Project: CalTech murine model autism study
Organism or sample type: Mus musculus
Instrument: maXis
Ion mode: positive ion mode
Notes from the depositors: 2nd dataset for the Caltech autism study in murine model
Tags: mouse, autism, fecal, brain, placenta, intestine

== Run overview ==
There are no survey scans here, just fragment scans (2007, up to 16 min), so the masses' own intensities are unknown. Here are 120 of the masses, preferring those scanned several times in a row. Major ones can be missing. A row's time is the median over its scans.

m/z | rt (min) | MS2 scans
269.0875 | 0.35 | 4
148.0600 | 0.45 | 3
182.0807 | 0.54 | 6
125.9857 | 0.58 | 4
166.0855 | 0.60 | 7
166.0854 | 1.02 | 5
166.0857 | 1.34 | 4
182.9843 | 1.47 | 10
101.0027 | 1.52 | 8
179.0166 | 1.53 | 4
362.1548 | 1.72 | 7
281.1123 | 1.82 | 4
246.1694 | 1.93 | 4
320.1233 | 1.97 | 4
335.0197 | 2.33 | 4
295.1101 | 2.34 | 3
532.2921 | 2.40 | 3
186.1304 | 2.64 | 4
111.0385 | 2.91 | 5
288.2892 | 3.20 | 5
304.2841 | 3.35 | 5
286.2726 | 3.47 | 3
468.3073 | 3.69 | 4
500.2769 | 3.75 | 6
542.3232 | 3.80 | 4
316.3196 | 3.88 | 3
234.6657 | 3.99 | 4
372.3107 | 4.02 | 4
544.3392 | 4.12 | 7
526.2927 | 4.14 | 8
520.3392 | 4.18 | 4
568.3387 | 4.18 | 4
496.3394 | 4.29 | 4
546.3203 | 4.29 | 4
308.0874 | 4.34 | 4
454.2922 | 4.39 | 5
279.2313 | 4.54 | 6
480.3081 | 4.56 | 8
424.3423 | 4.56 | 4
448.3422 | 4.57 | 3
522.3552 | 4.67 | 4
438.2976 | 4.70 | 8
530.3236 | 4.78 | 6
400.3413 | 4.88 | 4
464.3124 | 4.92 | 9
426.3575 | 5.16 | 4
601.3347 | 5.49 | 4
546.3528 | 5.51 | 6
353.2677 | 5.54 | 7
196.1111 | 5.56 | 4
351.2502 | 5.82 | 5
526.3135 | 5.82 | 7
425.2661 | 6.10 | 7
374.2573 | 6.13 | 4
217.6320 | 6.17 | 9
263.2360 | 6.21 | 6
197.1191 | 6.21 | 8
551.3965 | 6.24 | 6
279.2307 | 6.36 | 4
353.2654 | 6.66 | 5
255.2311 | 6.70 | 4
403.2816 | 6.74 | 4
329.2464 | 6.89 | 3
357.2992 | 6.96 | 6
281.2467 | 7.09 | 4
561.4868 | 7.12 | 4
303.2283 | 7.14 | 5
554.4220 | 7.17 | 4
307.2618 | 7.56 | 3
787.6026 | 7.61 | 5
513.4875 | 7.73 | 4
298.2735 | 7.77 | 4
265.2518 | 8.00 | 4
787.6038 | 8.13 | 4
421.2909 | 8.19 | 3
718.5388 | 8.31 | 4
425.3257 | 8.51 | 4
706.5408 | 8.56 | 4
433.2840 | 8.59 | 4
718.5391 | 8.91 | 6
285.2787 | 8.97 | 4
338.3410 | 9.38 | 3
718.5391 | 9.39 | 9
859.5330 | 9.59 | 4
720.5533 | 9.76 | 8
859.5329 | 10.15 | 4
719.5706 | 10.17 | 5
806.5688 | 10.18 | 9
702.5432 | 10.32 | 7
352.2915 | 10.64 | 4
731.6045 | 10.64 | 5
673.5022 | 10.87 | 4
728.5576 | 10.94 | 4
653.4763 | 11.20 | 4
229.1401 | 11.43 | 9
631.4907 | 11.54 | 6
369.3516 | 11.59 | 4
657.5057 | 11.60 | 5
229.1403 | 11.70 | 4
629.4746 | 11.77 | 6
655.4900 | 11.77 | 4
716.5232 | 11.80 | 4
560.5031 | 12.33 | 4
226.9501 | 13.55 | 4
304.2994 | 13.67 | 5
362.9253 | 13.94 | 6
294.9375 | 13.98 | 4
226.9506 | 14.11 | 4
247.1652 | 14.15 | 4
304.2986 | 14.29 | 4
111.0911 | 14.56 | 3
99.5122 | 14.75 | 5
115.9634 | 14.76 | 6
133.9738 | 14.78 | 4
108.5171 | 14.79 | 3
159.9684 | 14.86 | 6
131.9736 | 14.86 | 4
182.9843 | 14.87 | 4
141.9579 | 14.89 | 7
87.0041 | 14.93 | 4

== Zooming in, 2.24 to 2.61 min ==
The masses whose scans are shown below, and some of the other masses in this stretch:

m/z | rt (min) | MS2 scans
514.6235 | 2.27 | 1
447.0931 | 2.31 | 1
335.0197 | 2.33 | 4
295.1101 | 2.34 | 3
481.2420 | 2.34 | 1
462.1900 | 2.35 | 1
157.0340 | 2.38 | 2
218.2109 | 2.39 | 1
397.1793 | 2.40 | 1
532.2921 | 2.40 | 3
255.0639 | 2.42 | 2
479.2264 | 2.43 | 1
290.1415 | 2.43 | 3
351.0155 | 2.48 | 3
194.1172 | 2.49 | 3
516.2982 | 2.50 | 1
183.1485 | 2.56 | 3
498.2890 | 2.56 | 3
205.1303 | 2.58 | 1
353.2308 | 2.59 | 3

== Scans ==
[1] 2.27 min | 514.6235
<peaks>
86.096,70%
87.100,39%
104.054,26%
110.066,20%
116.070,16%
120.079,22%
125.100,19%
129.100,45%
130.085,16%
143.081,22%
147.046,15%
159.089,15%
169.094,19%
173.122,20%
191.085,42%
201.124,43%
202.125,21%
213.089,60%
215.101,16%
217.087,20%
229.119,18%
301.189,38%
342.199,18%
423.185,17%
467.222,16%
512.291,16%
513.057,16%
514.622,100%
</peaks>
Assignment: By mass alone: 116.070 C5H10NO2+, 86.096 C5H12N+. Possible markers: 86.096 (leucine or isoleucine immonium).

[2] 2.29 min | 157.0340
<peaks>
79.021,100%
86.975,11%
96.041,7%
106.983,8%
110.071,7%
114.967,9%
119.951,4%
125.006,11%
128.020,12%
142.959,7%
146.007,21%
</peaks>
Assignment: Ion formula C4H13O2S2+; adduct and structure open. A better scan would help confirm this.
Peak assignments:
- 79.021: C2H7OS+ (C2H6OS lost)

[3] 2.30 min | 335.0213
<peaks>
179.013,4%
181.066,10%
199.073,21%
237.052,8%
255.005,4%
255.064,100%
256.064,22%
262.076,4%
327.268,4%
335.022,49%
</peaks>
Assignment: Ion formula probably C15H11O7S+.
Peak assignments:
- 335.022: C15H11O7S+ (precursor)
- 255.064: C15H11O4+ (SO3 lost)

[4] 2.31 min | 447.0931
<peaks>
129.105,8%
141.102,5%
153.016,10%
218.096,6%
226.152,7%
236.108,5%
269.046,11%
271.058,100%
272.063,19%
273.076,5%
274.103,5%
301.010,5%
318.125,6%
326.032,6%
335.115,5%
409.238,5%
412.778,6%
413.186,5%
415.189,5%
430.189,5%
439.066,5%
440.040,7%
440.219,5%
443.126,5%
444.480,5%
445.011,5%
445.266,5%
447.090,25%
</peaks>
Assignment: Ion C21H19O11+, likely [M+H]+ of C21H18O11; structure open.
Peak assignments:
- 447.090: C21H19O11+ (precursor)
- 273.076: C15H13O5+
- 271.058: C15H11O5+
- 269.046: C15H9O5+

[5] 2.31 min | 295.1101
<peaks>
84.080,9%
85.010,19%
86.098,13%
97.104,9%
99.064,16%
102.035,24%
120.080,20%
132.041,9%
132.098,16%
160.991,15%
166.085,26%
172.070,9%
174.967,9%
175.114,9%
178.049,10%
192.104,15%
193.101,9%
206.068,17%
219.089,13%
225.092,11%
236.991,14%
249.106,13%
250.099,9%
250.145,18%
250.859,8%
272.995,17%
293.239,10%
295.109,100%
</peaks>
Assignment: Ion formula C14H19N2O3S+; adduct and structure open. A better scan would help confirm this.

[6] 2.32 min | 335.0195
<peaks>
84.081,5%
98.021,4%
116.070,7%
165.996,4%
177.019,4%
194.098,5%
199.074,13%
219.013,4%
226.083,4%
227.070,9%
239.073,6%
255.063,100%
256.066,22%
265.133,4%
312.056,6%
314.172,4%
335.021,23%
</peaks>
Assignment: Ion C15H11O7S+, likely [M+H]+ of C15H10O7S; structure open. A better scan would help confirm this.
Structure candidates for C15H10O7S [M+H]+, most likely first:
- Daidzein 4'-sulfate, O=c1c(-c2ccc(OS(=O)(=O)O)cc2)coc2cc(O)ccc12 (0.15)
- [3-(4-hydroxyphenyl)-4-oxochromen-7-yl] hydrogen sulfate, O=c1c(-c2ccc(O)cc2)coc2cc(OS(=O)(=O)O)ccc12 (0.05)
- none of these (0.80)
Peak assignments:
- 335.021: C15H11O7S+ (precursor)
- 255.063: C15H11O4+ (SO3 lost)
- 227.070: C14H11O3+
- 199.074: C13H11O2+
- 177.019: C9H5O4+

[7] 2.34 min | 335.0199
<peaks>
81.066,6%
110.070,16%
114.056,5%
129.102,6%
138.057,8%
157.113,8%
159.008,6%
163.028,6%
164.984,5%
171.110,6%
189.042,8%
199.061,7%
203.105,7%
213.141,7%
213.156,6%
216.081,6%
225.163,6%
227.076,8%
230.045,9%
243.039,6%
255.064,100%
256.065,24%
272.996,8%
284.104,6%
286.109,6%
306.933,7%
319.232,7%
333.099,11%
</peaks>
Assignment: Ion formula probably C15H11O7S+. A better scan would help confirm this.
Structure candidates for C15H10O7S [M+H]+, most likely first:
- Daidzein 4'-sulfate, O=c1c(-c2ccc(OS(=O)(=O)O)cc2)coc2cc(O)ccc12 (0.15)
- [3-(4-hydroxyphenyl)-4-oxochromen-7-yl] hydrogen sulfate, O=c1c(-c2ccc(O)cc2)coc2cc(OS(=O)(=O)O)ccc12 (0.04)
- (5-hydroxy-4-oxo-2-phenylchromen-7-yl) hydrogen sulfate, O=c1cc(-c2ccccc2)oc2cc(OS(=O)(=O)O)cc(O)c12 (0.04)
- none of these (0.77)
Peak assignments:
- 255.064: C15H11O4+ (SO3 lost)
- 164.984: C4H5O5S+

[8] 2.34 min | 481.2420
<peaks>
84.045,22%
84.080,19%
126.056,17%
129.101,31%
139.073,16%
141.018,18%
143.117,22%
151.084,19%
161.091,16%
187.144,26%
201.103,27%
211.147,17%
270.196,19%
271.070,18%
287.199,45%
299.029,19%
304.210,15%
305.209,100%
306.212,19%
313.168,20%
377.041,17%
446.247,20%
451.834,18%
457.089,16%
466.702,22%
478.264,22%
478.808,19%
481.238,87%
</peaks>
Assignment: Neutral losses: C6H8O6 to 305.209. By mass alone: 161.091 C6H13N2O3+, 126.056 C6H8NO2+, 84.080 C5H10N+, 84.045 C4H6NO+. Possible markers: 84.080 (lysine or pipecolate immonium), 84.045 (glutamate or glutamine fragment).

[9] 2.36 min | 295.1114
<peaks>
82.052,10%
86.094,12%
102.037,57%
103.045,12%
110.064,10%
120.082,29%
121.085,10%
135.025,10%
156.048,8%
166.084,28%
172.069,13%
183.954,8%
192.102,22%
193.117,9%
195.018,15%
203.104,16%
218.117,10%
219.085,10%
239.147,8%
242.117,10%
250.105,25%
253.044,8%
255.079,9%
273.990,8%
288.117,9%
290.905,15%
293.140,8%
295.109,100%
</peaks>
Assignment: Ion formula probably C14H19N2O3S+. A better scan would help confirm this.

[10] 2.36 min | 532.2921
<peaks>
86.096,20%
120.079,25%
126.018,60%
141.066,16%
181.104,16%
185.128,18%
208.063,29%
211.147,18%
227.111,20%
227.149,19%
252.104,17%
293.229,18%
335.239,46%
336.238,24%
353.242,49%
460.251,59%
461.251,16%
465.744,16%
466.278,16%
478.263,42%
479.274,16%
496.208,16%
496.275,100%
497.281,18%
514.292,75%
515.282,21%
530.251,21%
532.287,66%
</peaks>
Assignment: Neutral losses: 3 H2O to 478.263. By mass alone: 126.018 C5H4NO3+, 86.096 C5H12N+. Possible markers: 86.096 (leucine or isoleucine immonium).

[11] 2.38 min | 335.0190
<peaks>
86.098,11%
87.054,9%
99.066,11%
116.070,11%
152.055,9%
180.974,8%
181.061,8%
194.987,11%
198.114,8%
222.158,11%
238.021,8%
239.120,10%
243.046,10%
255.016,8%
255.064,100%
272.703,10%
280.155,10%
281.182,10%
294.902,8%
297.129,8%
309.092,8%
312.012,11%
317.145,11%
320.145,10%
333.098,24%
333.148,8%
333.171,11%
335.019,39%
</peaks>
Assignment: Ion formula probably C15H11O7S+. A better scan would help confirm this.

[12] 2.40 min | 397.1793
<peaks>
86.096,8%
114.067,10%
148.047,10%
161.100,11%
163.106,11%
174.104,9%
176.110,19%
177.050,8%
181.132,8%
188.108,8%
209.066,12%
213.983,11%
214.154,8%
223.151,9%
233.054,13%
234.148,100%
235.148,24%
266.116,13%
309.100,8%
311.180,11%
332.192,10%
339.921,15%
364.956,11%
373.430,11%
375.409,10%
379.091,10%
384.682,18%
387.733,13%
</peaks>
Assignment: Neutral losses: C3H2O3 to 311.180. By mass alone: 86.096 C5H12N+.

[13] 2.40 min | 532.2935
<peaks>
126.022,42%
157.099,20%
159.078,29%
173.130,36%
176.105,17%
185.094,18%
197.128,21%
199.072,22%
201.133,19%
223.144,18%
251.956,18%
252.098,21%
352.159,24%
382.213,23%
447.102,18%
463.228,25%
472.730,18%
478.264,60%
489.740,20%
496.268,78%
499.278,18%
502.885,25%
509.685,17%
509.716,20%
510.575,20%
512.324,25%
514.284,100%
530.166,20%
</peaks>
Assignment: Ion formula probably C26H46NO8S+. A better scan would help confirm this.

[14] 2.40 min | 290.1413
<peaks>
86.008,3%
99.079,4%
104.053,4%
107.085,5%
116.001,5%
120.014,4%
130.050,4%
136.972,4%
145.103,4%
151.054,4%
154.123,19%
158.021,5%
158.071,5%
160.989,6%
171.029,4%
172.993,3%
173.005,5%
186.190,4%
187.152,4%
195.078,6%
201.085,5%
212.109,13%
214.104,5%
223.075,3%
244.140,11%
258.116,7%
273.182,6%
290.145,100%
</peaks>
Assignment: Neutral losses: CH4O to 258.116. By mass alone: 130.050 C5H8NO3+, 107.085 C8H11+.

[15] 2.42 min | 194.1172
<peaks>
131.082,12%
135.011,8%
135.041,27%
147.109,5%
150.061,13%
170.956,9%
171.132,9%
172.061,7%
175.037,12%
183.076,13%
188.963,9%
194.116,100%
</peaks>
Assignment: Ion formula probably C11H16NO2+. A better scan would help confirm this.

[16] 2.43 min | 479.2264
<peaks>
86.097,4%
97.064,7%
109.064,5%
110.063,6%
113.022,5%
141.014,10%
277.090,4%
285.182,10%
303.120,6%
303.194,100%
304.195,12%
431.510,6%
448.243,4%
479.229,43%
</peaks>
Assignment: Ion formula probably C25H35O9+.
Structure candidates for C25H34O9 [M+H]+, most likely first:
- 4-Hadg, CC12CCC3C(CCC4=C(OC5OC(C(=O)O)C(O)C(O)C5O)C(=O)CCC43C)C1CCC2=O (0.20)
- none of these (0.80)
Peak assignments:
- 479.229: C25H35O9+ (precursor)
- 303.194: C19H27O3+
- 303.120: C17H19O5+
- 285.182: C19H25O2+
- 277.090: C11H17O8+
- 113.022: C5H5O3+
- 109.064: C7H9O+
- 97.064: C6H9O+

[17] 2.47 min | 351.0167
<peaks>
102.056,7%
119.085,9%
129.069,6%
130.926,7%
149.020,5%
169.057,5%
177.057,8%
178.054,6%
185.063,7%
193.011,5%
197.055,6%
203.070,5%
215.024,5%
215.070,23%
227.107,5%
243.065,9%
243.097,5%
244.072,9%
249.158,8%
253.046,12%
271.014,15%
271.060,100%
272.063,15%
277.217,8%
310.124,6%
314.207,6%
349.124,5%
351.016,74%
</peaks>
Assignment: Ion C15H11O8S+, likely [M+H]+ of C15H10O8S; structure open.
Peak assignments:
- 351.016: C15H11O8S+ (precursor)
- 271.060: C15H11O5+ (SO3 lost)
- 243.065: C14H11O4+
- 215.070: C13H11O3+
- 203.070: C12H11O3+

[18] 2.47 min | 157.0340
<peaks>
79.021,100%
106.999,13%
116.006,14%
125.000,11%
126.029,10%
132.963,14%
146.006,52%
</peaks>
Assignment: Ion formula probably C4H13O2S2+.
Peak assignments:
- 106.999: C3H7S2+
- 79.021: C2H7OS+ (C2H6OS lost)

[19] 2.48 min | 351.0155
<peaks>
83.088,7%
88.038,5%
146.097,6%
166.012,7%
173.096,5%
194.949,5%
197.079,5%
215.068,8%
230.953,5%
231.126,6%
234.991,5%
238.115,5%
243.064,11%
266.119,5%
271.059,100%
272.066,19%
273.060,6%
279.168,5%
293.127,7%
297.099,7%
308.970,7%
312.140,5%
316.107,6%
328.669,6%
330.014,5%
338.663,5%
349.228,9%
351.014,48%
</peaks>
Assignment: Ion C15H11O8S+, likely [M+H]+ of C15H10O8S; structure open.
Peak assignments:
- 351.014: C15H11O8S+ (precursor)
- 271.059: C15H11O5+ (SO3 lost)
- 243.064: C14H11O4+
- 234.991: C7H7O7S+

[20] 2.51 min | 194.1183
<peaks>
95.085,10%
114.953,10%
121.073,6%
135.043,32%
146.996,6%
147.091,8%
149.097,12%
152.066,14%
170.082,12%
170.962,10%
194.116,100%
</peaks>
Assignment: Ion formula probably C11H16NO2+.

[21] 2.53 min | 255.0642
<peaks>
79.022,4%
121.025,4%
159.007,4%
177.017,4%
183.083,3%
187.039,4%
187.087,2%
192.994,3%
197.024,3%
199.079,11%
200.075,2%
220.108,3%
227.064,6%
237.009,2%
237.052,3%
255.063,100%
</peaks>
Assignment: Ion formula probably C15H11O4+.

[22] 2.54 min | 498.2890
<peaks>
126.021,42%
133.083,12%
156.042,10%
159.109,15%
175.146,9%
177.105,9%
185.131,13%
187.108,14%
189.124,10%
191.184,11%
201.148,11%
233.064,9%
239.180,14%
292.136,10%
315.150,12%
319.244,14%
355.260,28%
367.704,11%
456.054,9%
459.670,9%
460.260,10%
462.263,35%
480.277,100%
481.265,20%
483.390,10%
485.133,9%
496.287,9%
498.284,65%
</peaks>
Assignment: Ion formula probably C26H44NO6S+. Class: Steroids and steroid derivatives.
Peak assignments:
- 498.284: C26H44NO6S+ (precursor)
- 480.277: C26H42NO5S+ (H2O lost)
- 462.263: C26H40NO4S+ (2 H2O lost)
- 355.260: C24H35O2+
- 319.244: C21H35S+
- 292.136: C16H22NO2S+
- 233.064: C13H13O2S+
- 201.148: C11H21O3+
- 175.146: C13H19+
- 126.021: C2H8NO3S+

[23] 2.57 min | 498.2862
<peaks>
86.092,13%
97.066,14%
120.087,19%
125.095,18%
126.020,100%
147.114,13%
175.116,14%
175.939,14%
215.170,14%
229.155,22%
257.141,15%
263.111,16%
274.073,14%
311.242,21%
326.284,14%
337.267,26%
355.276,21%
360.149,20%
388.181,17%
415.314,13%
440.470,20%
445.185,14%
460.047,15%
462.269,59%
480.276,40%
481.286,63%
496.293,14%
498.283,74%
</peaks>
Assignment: Ion formula probably C26H44NO6S+.
Peak assignments:
- 498.283: C26H44NO6S+ (precursor)
- 480.276: C26H42NO5S+ (H2O lost)
- 462.269: C26H40NO4S+ (2 H2O lost)
- 360.149: C16H26NO6S+
- 326.284: C23H36N+
- 311.242: C19H35OS+
- 274.073: C11H16NO5S+
- 263.111: C15H19O2S+
- 175.116: C9H19OS+
- 126.020: C5H4NO3+
- 125.095: C8H13O+
- 97.066: C6H9O+

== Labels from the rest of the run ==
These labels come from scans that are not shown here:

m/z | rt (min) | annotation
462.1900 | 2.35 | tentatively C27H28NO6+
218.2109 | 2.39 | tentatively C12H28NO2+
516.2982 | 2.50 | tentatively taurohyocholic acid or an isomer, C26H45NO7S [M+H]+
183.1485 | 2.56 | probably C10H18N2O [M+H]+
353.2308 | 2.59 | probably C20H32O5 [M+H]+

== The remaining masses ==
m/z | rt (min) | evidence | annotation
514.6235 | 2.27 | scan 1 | unknown
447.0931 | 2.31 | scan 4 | probably C21H18O11 [M+H]+
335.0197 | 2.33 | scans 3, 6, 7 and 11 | probably C15H10O7S [M+H]+
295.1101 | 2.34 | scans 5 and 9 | probably C14H19N2O3S+
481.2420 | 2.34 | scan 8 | unknown
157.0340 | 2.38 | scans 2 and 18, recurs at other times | probably C4H13O2S2+ (perhaps background, or a peak's tail)
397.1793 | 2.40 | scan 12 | unknown
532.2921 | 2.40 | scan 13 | tentatively C26H46NO8S+
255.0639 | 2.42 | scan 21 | tentatively C15H11O4+
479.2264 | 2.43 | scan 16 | tentatively C25H35O9+
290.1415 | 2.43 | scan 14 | unknown
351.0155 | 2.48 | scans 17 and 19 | probably C15H10O8S [M+H]+
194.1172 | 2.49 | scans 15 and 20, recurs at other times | tentatively C11H16NO2+ (perhaps background, or a peak's tail)
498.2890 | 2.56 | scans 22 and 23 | tentatively C26H44NO6S+
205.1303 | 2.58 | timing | probably [M+Na]+ of the molecule that gives 183.1485 (C10H18N2O)

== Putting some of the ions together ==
- At 2.56 min, 2 masses probably come from one molecule, C10H18N2O: 183.1485 [M+H]+ and 205.1303 [M+Na]+.